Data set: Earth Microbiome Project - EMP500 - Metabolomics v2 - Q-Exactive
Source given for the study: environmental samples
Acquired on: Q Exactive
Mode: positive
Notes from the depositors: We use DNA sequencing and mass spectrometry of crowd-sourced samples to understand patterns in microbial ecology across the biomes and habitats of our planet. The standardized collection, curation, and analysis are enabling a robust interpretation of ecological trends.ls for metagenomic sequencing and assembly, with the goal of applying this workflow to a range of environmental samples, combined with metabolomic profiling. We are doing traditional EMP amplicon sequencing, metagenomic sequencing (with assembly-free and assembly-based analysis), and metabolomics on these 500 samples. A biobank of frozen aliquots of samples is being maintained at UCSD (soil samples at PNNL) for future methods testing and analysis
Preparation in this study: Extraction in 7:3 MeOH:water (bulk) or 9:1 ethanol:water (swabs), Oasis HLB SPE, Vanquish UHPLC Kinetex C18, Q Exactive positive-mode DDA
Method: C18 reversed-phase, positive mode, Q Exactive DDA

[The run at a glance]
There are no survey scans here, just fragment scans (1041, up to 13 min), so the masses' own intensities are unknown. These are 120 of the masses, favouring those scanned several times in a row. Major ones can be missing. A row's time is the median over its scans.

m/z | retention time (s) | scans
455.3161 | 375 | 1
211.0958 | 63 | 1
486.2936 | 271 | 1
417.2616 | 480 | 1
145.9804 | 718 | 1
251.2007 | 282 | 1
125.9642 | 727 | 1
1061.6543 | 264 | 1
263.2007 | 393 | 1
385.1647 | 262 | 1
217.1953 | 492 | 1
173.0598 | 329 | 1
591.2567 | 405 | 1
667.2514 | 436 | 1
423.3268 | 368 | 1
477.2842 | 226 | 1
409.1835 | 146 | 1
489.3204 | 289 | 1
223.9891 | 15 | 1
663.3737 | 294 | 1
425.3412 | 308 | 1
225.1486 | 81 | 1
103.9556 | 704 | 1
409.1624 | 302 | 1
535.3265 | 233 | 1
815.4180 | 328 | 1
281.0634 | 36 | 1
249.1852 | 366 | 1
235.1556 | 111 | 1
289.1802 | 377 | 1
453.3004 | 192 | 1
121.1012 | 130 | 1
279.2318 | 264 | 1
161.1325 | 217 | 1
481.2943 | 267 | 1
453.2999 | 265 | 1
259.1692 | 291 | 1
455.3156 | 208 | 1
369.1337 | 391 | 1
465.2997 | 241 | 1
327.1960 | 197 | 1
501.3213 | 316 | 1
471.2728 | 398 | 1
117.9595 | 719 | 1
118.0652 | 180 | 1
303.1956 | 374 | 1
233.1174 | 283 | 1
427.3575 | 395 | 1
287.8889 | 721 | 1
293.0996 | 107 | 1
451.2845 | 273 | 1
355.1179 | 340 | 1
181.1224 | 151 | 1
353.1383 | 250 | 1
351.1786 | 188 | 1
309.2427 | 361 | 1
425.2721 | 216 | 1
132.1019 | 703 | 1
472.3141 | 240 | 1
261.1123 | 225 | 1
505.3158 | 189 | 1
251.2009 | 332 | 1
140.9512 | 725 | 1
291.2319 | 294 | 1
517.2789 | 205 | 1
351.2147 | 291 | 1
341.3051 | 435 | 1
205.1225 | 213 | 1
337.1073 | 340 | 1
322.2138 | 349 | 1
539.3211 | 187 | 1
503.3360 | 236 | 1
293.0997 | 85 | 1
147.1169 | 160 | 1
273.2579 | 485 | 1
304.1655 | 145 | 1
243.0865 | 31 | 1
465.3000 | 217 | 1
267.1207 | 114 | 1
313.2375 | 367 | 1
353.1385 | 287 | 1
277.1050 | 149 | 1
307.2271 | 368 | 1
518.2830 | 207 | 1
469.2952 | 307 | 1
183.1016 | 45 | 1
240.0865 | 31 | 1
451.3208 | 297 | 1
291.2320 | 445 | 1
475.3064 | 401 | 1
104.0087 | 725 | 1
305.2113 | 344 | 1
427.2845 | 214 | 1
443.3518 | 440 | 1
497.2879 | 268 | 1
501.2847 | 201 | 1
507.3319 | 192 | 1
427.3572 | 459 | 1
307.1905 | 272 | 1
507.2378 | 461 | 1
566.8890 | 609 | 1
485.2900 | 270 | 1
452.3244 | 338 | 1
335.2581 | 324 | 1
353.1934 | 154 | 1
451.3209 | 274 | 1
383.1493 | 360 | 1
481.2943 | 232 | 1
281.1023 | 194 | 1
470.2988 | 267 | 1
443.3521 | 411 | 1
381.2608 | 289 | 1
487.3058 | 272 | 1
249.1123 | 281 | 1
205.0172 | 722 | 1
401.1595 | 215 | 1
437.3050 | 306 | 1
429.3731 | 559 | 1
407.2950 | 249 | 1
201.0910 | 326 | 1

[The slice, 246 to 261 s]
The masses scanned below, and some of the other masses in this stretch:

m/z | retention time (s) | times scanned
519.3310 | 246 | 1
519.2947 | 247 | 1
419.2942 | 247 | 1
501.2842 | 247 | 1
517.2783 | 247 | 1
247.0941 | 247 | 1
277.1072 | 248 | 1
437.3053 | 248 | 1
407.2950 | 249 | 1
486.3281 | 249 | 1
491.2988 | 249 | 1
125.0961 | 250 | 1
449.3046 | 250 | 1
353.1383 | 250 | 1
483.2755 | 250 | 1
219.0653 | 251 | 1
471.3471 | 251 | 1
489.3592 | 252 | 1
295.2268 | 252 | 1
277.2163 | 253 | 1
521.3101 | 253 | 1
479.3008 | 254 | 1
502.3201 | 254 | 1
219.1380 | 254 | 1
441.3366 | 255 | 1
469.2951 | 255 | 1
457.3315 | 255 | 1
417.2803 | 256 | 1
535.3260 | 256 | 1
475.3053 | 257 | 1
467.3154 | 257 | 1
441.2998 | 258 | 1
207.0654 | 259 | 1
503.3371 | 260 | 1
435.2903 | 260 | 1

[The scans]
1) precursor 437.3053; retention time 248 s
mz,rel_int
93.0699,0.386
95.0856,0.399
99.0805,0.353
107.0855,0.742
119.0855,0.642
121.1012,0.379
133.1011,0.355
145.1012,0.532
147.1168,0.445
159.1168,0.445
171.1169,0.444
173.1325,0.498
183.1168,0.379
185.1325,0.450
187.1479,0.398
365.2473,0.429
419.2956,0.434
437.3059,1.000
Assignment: Composition C29H41O3+; not identified further.
Fragment ions:
m/z 93.0699 C7H9+
m/z 95.0856 C7H11+
m/z 99.0805 C6H11O+
m/z 107.0855 C8H11+
m/z 119.0855 C9H11+
m/z 183.1168 C14H15+
m/z 185.1325 C14H17+
m/z 187.1479 C14H19+
m/z 365.2473 C25H33O2+ (C4H8O lost)
m/z 419.2956 C29H39O2+ (H2O lost)
m/z 437.3059 precursor

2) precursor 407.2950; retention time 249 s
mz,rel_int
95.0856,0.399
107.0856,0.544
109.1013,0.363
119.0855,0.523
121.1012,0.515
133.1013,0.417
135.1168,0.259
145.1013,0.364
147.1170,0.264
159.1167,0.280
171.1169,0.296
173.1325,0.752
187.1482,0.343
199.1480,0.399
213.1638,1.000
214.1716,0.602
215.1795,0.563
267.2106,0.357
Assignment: Tentative composition C28H39O2+.
Fragment ions:
m/z 95.0856 C7H11+
m/z 107.0856 C8H11+
m/z 109.1013 C8H13+
m/z 119.0855 C9H11+
m/z 187.1482 C14H19+
m/z 199.1480 C15H19+
m/z 213.1638 C16H21+
m/z 214.1716 C16H22+•
m/z 215.1795 C16H23+
m/z 267.2106 C20H27+

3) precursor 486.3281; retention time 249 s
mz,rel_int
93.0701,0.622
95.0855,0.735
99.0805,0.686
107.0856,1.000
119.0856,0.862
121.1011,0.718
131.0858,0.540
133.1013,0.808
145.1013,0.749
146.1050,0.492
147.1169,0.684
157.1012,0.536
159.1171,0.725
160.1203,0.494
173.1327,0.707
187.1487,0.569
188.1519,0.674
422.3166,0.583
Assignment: Tentative composition C30H45O5+. The selected precursor is its M+1 isotope peak.

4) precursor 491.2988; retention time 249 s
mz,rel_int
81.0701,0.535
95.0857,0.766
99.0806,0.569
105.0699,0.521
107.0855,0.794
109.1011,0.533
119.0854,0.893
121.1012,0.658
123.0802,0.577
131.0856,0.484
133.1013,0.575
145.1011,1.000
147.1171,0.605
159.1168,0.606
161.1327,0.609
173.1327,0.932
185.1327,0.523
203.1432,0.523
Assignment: Tentative formulas, best first: C26H44NaO7+, score 0.09. Small ions: 123.0802 C8H11O+, 119.0854 C9H11+, 109.1011 C8H13+, 107.0855 C8H11+, 105.0699 C8H9+, 99.0806 C6H11O+, 95.0857 C7H11+, 81.0701 C6H9+.

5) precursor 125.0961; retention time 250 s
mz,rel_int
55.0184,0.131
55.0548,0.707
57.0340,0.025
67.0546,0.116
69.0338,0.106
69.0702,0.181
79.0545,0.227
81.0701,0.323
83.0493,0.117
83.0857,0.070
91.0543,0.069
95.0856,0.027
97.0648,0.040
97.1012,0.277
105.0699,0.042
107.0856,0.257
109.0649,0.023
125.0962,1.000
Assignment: Composition C8H13O+; not identified further.
Fragment ions:
m/z 55.0184 C3H3O+ (C5H10 lost)
m/z 55.0548 C4H7+ (C4H6O lost)
m/z 67.0546 C5H7+ (C3H6O lost)
m/z 69.0338 C4H5O+ (C4H8 lost)
m/z 69.0702 C5H9+ (C3H4O lost)
m/z 79.0545 C6H7+ (C2H6O lost)
m/z 81.0701 C6H9+ (C2H4O lost)
m/z 83.0493 C5H7O+ (C3H6 lost)
m/z 83.0857 C6H11+ (C2H2O lost)
m/z 91.0543 C7H7+
m/z 97.0648 C6H9O+ (C2H4 lost)
m/z 97.1012 C7H13+ (CO lost)
m/z 107.0856 C8H11+ (H2O lost)
m/z 125.0962 precursor

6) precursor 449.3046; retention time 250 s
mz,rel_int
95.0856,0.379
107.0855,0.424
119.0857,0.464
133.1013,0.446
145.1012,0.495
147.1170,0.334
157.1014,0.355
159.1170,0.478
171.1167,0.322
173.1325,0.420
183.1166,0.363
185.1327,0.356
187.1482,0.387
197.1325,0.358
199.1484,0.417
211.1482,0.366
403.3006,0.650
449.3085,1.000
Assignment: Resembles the [M+H-2H2O]+ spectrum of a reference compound (CC(C)=CC1CC(C2CCC3(C)C4=CCC5C(C)(C)C(O)CCC5(C)C4CC(C=O)=C23)C(O)O1, m/z 433.3101); the precursor differs by +O. That gives C30H41O3+. The formula is firmer than the structure.
Fragment ions:
m/z 95.0856 C7H11+
m/z 107.0855 C8H11+
m/z 119.0857 C9H11+
m/z 183.1166 C14H15+
m/z 185.1327 C14H17+
m/z 187.1482 C14H19+
m/z 197.1325 C15H17+
m/z 211.1482 C16H19+
m/z 403.3006 C29H39O+ (CH2O2 lost)
m/z 449.3085 precursor

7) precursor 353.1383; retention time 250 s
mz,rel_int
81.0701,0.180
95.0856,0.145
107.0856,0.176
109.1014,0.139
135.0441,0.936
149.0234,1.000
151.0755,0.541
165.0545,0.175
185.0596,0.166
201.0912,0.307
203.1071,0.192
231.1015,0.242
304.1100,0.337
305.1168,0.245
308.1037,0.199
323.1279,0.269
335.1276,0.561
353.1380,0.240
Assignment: Composition C21H21O5+; not identified further.
Fragment ions:
m/z 81.0701 C6H9+
m/z 95.0856 C7H11+
m/z 107.0856 C8H11+
m/z 109.1014 C8H13+
m/z 135.0441 C8H7O2+
m/z 149.0234 C8H5O3+
m/z 151.0755 C9H11O2+
m/z 165.0545 C9H9O3+
m/z 185.0596 C12H9O2+
m/z 201.0912 C13H13O2+
m/z 203.1071 C13H15O2+
m/z 231.1015 C14H15O3+
m/z 304.1100 C20H16O3+•
m/z 305.1168 C20H17O3+ (CH4O2 lost)
m/z 308.1037 C19H16O4+•
m/z 323.1279 C20H19O4+ (CH2O lost)
m/z 335.1276 C21H19O4+ (H2O lost)
m/z 353.1380 precursor

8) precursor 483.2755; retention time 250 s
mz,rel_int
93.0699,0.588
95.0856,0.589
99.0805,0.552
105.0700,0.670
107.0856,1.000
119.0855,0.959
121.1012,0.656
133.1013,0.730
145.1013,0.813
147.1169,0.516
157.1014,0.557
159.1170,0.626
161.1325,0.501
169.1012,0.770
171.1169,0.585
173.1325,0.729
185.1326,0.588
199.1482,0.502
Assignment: Tentative composition C29H39O6+.
Fragment ions:
m/z 93.0699 C7H9+
m/z 95.0856 C7H11+
m/z 99.0805 C6H11O+
m/z 105.0700 C8H9+
m/z 107.0856 C8H11+
m/z 119.0855 C9H11+
m/z 169.1012 C13H13+
m/z 185.1326 C14H17+
m/z 199.1482 C15H19+

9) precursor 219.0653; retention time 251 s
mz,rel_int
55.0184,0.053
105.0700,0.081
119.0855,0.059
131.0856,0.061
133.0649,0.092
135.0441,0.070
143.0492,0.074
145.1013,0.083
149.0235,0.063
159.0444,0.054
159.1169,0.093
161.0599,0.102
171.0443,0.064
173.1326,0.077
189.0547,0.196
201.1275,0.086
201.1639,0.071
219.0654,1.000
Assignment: Ion C12H11O4+, likely [M+H]+ of C12H10O4; structure open.
Fragment ions:
m/z 55.0184 C3H3O+
m/z 105.0700 C8H9+
m/z 119.0855 C9H11+ (C3O4 lost)
m/z 133.0649 C9H9O+ (C3H2O3 lost)
m/z 135.0441 C8H7O2+ (C4H4O2 lost)
m/z 143.0492 C10H7O+ (C2H4O3 lost)
m/z 149.0235 C8H5O3+ (C4H6O lost)
m/z 159.0444 C10H7O2+ (C2H4O2 lost)
m/z 161.0599 C10H9O2+ (C2H2O2 lost)
m/z 171.0443 C11H7O2+ (CH4O2 lost)
m/z 189.0547 C11H9O3+ (CH2O lost)
m/z 219.0654 precursor
Chance of each structure for C12H10O4 [M+H]+:
2-(1,3-benzodioxol-5-yl)-3-hydroxycyclopent-2-en-1-one, O=C1CCC(O)=C1c1ccc2c(c1)OCO2, p=0.32
2-(1,3-benzodioxol-5-yl)-4-methylideneoxolan-3-one, C=C1COC(c2ccc3c(c2)OCO3)C1=O, p=0.10
5-(1,3-benzodioxol-5-yl)-2,5-dihydrofuran-3-carbaldehyde, O=CC1=CC(c2ccc3c(c2)OCO3)OC1, p=0.08
3-(1,3-benzodioxol-5-ylmethylidene)oxolan-2-one, O=C1OCCC1=Cc1ccc2c(c1)OCO2, p=0.07
6-(1,3-benzodioxol-5-yl)-2,3-dihydropyran-4-one, O=C1C=C(c2ccc3c(c2)OCO3)OCC1, p=0.05
something else, p=0.38

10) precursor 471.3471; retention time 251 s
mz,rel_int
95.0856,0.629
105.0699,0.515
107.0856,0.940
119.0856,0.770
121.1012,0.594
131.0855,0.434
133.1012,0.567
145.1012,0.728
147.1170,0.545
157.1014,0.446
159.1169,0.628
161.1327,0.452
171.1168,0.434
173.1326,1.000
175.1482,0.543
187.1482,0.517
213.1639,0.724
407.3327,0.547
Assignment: Composition C30H47O4+; not identified further. Class: Prenol lipids.
Fragment ions:
m/z 95.0856 C7H11+
m/z 105.0699 C8H9+
m/z 107.0856 C8H11+
m/z 119.0856 C9H11+
m/z 175.1482 C13H19+
m/z 187.1482 C14H19+
m/z 213.1639 C16H21+

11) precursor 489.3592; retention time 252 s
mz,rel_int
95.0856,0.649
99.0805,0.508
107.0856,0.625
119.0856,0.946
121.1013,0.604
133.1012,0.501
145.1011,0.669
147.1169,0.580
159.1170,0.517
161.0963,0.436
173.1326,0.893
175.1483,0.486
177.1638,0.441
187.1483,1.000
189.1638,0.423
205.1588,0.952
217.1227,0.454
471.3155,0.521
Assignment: Likely bayogenin, CC1(C)CCC2(C(=O)O)CCC3(C)C(=CCC4C5(C)CC(O)C(O)C(C)(CO)C5CCC43C)C2C1 or a close isomer (C30H48O5, [M+H]+).
Fragment ions:
m/z 95.0856 C7H11+
m/z 99.0805 C6H11O+
m/z 107.0856 C8H11+
m/z 119.0856 C9H11+
m/z 161.0963 C11H13O+
m/z 175.1483 C13H19+
m/z 177.1638 C13H21+
m/z 187.1483 C14H19+
m/z 189.1638 C14H21+
m/z 205.1588 C14H21O+
m/z 217.1227 C14H17O2+
Chance of each structure for C30H48O5 [M+H]+:
bayogenin, CC1(C)CCC2(C(=O)O)CCC3(C)C(=CCC4C5(C)CC(O)C(O)C(C)(CO)C5CCC43C)C2C1, p=0.24
Asiatic Acid, CC1CCC2(C(=O)O)CCC3(C)C(=CCC4C5(C)CC(O)C(O)C(C)(CO)C5CCC43C)C2C1C, p=0.22
something else, p=0.54

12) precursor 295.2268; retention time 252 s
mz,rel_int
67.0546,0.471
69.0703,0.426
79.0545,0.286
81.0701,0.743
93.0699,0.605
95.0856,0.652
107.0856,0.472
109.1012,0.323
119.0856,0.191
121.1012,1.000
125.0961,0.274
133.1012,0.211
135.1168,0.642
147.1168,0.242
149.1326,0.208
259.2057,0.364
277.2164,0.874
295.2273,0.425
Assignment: Composition C18H31O3+; not identified further.
Fragment ions:
m/z 67.0546 C5H7+
m/z 69.0703 C5H9+
m/z 79.0545 C6H7+
m/z 81.0701 C6H9+
m/z 93.0699 C7H9+
m/z 95.0856 C7H11+
m/z 107.0856 C8H11+
m/z 109.1012 C8H13+
m/z 119.0856 C9H11+
m/z 125.0961 C8H13O+
m/z 149.1326 C11H17+
m/z 259.2057 C18H27O+ (2 H2O lost)
m/z 277.2164 C18H29O2+ (H2O lost)
m/z 295.2273 precursor

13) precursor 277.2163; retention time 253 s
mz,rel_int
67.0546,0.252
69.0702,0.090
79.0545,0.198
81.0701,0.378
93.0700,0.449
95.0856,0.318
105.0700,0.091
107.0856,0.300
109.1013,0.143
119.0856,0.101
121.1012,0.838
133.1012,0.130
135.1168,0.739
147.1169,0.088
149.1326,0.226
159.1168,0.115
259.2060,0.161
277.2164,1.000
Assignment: Composition C18H29O2+; not identified further.
Fragment ions:
m/z 67.0546 C5H7+
m/z 69.0702 C5H9+
m/z 79.0545 C6H7+
m/z 81.0701 C6H9+
m/z 93.0700 C7H9+
m/z 95.0856 C7H11+
m/z 105.0700 C8H9+
m/z 107.0856 C8H11+
m/z 109.1013 C8H13+
m/z 119.0856 C9H11+
m/z 149.1326 C11H17+
m/z 259.2060 C18H27O+ (H2O lost)
m/z 277.2164 precursor

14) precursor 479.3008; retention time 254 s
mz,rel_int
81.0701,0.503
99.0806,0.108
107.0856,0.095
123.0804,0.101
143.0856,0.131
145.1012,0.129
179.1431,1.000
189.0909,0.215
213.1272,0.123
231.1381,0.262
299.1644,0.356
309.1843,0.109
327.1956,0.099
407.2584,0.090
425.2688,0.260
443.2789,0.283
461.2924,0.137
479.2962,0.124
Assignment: Tentative composition C27H43O7+. Class: Steroids and steroid derivatives.
Fragment ions:
m/z 81.0701 C6H9+
m/z 99.0806 C6H11O+
m/z 107.0856 C8H11+
m/z 123.0804 C8H11O+
m/z 143.0856 C11H11+
m/z 179.1431 C12H19O+
m/z 189.0909 C12H13O2+
m/z 213.1272 C15H17O+
m/z 231.1381 C15H19O2+
m/z 407.2584 C27H35O3+
m/z 425.2688 C27H37O4+ (3 H2O lost)
m/z 443.2789 C27H39O5+ (2 H2O lost)
m/z 479.2962 precursor
Chance of each structure for C27H42O7 [M+H]+:
CC1(C)CCC(C(C)(O)C2CCC3(O)C4=CC(=O)C5(O)CC(O)C(O)CC5(C)C4CCC23C)O1, p=0.21
CC(C)(O)CCC(O)C(C)(O)C1CCC2(O)C3=CC(=O)C4=CC(O)C(O)CC4(C)C3CCC12C, p=0.08
CC(C)(O)CCC(O)C(C)(O)C1CCC2C3=C(CCC21C)C1(C)CC(O)C(O)CC1=C(O)C3=O, p=0.04
CC1(C)CCC(C(C)(O)C2CCC3(O)C4=CC(=O)C5CC(O)C(O)CC5(C)C4C(O)CC23C)O1, p=0.03
something else, p=0.64

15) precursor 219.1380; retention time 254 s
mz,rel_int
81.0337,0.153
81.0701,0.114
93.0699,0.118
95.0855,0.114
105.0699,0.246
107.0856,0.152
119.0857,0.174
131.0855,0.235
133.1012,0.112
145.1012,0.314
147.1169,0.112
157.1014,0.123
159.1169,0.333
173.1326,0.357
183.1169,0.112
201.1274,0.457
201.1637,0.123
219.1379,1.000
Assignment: Composition C14H19O2+; not identified further.
Fragment ions:
m/z 81.0337 C5H5O+
m/z 81.0701 C6H9+
m/z 93.0699 C7H9+
m/z 95.0855 C7H11+
m/z 105.0699 C8H9+
m/z 107.0856 C8H11+
m/z 119.0857 C9H11+
m/z 183.1169 C14H15+ (2 H2O lost)
m/z 201.1274 C14H17O+ (H2O lost)
m/z 219.1379 precursor

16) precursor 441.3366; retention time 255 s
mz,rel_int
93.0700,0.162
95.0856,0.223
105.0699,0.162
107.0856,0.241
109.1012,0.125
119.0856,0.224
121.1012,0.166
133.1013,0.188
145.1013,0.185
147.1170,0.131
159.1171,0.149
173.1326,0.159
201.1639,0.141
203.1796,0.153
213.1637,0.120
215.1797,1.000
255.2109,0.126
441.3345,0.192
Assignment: Composition C29H45O3+; not identified further.
Fragment ions:
m/z 93.0700 C7H9+
m/z 95.0856 C7H11+
m/z 105.0699 C8H9+
m/z 107.0856 C8H11+
m/z 109.1012 C8H13+
m/z 119.0856 C9H11+
m/z 201.1639 C15H21+
m/z 203.1796 C15H23+
m/z 213.1637 C16H21+
m/z 215.1797 C16H23+
m/z 255.2109 C19H27+
m/z 441.3345 precursor

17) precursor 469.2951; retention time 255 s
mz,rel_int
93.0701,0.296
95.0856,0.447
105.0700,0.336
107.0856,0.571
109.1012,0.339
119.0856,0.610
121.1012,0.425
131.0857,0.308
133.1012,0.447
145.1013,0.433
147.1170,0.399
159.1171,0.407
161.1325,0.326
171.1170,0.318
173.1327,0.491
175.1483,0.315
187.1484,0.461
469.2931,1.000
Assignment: Tentative composition C29H41O5+.
Fragment ions:
m/z 93.0701 C7H9+
m/z 95.0856 C7H11+
m/z 105.0700 C8H9+
m/z 107.0856 C8H11+
m/z 109.1012 C8H13+
m/z 119.0856 C9H11+
m/z 175.1483 C13H19+
m/z 187.1484 C14H19+
m/z 469.2931 precursor

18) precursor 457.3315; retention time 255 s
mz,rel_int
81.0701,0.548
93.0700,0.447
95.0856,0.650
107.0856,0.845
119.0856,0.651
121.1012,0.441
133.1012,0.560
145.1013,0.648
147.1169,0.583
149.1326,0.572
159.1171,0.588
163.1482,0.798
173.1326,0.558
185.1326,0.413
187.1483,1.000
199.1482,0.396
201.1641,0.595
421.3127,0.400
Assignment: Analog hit: 9-acetyl-17-hydroxy-10,14-dimethyl-20-oxahexacyclo[11.9.0.0<2,10>.0<4,9>.0<14, 19>.0<19,21>]docosane | CC(=O)C12CCCCC1CC1C3CC4OC45CC(O)CCC5(C)C3CCC12C | [M+H]+ | delta +70.0419 | +C4H6O. Ion C29H45O4+, neutral C29H44O4. The scaffold is a hypothesis.
Fragment ions:
m/z 81.0701 C6H9+
m/z 93.0700 C7H9+
m/z 95.0856 C7H11+
m/z 107.0856 C8H11+
m/z 119.0856 C9H11+
m/z 149.1326 C11H17+
m/z 185.1326 C14H17+
m/z 187.1483 C14H19+
m/z 199.1482 C15H19+
m/z 201.1641 C15H21+

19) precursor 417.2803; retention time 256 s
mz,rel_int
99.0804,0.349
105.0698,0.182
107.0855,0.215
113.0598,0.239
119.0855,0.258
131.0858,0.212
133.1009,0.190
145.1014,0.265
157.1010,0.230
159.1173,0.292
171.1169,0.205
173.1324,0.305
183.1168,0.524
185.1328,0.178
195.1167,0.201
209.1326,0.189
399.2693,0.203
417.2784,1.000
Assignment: Tentative composition C29H37O2+. Another ion of the same compound would help confirm this.
Fragment ions:
m/z 99.0804 C6H11O+
m/z 105.0698 C8H9+
m/z 107.0855 C8H11+
m/z 113.0598 C6H9O2+
m/z 119.0855 C9H11+
m/z 183.1168 C14H15+
m/z 185.1328 C14H17+
m/z 195.1167 C15H15+
m/z 209.1326 C16H17+
m/z 399.2693 C29H35O+ (H2O lost)
m/z 417.2784 precursor

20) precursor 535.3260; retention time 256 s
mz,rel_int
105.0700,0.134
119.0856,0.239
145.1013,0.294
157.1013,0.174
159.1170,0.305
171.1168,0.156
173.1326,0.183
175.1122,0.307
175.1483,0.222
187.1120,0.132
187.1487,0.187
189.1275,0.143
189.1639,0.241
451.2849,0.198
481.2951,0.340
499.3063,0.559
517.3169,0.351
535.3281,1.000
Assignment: Ion C30H47O8+, likely [M+H]+ of C30H46O8; structure open.
Fragment ions:
m/z 105.0700 C8H9+
m/z 119.0856 C9H11+
m/z 175.1122 C12H15O+
m/z 175.1483 C13H19+
m/z 187.1120 C13H15O+
m/z 187.1487 C14H19+
m/z 189.1275 C13H17O+
m/z 189.1639 C14H21+
m/z 451.2849 C29H39O4+
m/z 481.2951 C30H41O5+ (3 H2O lost)
m/z 499.3063 C30H43O6+ (2 H2O lost)
m/z 517.3169 C30H45O7+ (H2O lost)
m/z 535.3281 precursor

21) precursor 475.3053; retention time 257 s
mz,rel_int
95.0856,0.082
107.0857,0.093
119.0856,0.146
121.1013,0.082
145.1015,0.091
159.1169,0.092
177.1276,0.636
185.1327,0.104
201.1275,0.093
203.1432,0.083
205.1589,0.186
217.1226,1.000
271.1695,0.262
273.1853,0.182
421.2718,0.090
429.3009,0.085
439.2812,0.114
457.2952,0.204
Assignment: Tentative composition C28H43O6+.
Fragment ions:
m/z 95.0856 C7H11+
m/z 107.0857 C8H11+
m/z 119.0856 C9H11+
m/z 177.1276 C12H17O+
m/z 185.1327 C14H17+
m/z 201.1275 C14H17O+
m/z 203.1432 C14H19O+
m/z 205.1589 C14H21O+
m/z 217.1226 C14H17O2+
m/z 271.1695 C18H23O2+
m/z 273.1853 C18H25O2+
m/z 429.3009 C27H41O4+ (CH2O2 lost)
m/z 457.2952 C28H41O5+ (H2O lost)

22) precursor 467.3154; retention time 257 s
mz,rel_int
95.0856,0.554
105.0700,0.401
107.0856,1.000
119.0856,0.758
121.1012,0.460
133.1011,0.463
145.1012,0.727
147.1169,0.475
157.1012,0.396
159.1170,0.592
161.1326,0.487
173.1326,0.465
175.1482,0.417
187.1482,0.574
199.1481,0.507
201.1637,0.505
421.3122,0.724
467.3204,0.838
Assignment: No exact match. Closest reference: enoxolone, CC1(C(=O)O)CCC2(C)CCC3(C)C(=CC(=O)C4C5(C)CCC(O)C(C)(C)C5CCC43C)C2C1 ([M+H-H2O]+ 453.3363), shifted by +13.9793 (+O -H2). Ion formula C30H43O4+. Probably CH2 oxidized to a carbonyl; the site is not known. The scaffold is a hypothesis.
Fragment ions:
m/z 95.0856 C7H11+
m/z 105.0700 C8H9+
m/z 107.0856 C8H11+
m/z 119.0856 C9H11+
m/z 175.1482 C13H19+
m/z 187.1482 C14H19+
m/z 199.1481 C15H19+
m/z 201.1637 C15H21+
m/z 467.3204 precursor

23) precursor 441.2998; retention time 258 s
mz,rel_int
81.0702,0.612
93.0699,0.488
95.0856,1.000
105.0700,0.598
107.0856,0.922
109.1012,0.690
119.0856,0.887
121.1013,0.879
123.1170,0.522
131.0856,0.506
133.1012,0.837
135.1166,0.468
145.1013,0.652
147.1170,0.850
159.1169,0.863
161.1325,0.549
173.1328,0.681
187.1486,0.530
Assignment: Level 3: related to the [M+H]+ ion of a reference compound, CC1(C(=O)O)CCC2(C)CCC3(C)C(=C2C1)CC(=O)C1C2(C)CCC(=O)C(C)(C)C2CCC13C, with -C2H4 (-28.0313 Da). So [M+H]+ of C28H40O4. Treat the relationship as a lead only.
Fragment ions:
m/z 81.0702 C6H9+
m/z 93.0699 C7H9+
m/z 95.0856 C7H11+
m/z 105.0700 C8H9+
m/z 107.0856 C8H11+
m/z 109.1012 C8H13+
m/z 119.0856 C9H11+
m/z 123.1170 C9H15+
m/z 187.1486 C14H19+

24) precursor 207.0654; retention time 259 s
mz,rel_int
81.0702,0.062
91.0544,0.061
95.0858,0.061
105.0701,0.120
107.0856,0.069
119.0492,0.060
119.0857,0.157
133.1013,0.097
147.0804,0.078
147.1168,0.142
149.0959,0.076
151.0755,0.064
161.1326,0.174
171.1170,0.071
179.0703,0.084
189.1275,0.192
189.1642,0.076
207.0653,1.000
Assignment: Ion C11H11O4+, likely [M+H]+ of C11H10O4; structure open.

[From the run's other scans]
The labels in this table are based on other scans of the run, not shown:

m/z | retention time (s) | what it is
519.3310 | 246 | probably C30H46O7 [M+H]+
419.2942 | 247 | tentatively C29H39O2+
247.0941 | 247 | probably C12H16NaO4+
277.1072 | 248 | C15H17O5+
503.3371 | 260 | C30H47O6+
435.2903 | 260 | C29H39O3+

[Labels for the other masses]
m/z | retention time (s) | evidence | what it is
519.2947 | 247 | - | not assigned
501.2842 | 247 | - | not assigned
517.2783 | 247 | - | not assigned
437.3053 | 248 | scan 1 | C29H41O3+
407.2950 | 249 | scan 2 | tentatively C28H39O2+
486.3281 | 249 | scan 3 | perhaps an isotope peak of C30H45O5+
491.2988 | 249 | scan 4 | not assigned
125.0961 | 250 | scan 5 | C8H13O+
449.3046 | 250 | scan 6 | C30H41O3+
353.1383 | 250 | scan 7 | C21H21O5+
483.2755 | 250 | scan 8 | tentatively C29H39O6+
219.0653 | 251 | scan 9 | probably C12H10O4 [M+H]+
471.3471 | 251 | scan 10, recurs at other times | C30H47O4+ (perhaps background, or a peak's tail)
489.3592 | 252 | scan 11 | likely bayogenin or an isomer, C30H48O5 [M+H]+
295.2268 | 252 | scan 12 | C18H31O3+
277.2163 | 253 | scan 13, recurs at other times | C18H29O2+ (perhaps background, or a peak's tail)
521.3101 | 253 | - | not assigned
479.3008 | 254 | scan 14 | tentatively C27H43O7+
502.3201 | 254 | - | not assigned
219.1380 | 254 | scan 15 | C14H19O2+
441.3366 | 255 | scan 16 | C29H45O3+
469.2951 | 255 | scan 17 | tentatively C29H41O5+
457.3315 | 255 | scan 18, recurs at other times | probably C29H44O4 [M+H]+ (perhaps background, or a peak's tail)
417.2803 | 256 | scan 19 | tentatively C29H37O2+
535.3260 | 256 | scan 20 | probably C30H46O8 [M+H]+
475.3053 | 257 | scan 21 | tentatively C28H43O6+
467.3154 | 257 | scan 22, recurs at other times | C30H43O4+ (perhaps background, or a peak's tail)
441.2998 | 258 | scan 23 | probably C28H40O4 [M+H]+
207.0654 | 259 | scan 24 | probably C11H10O4 [M+H]+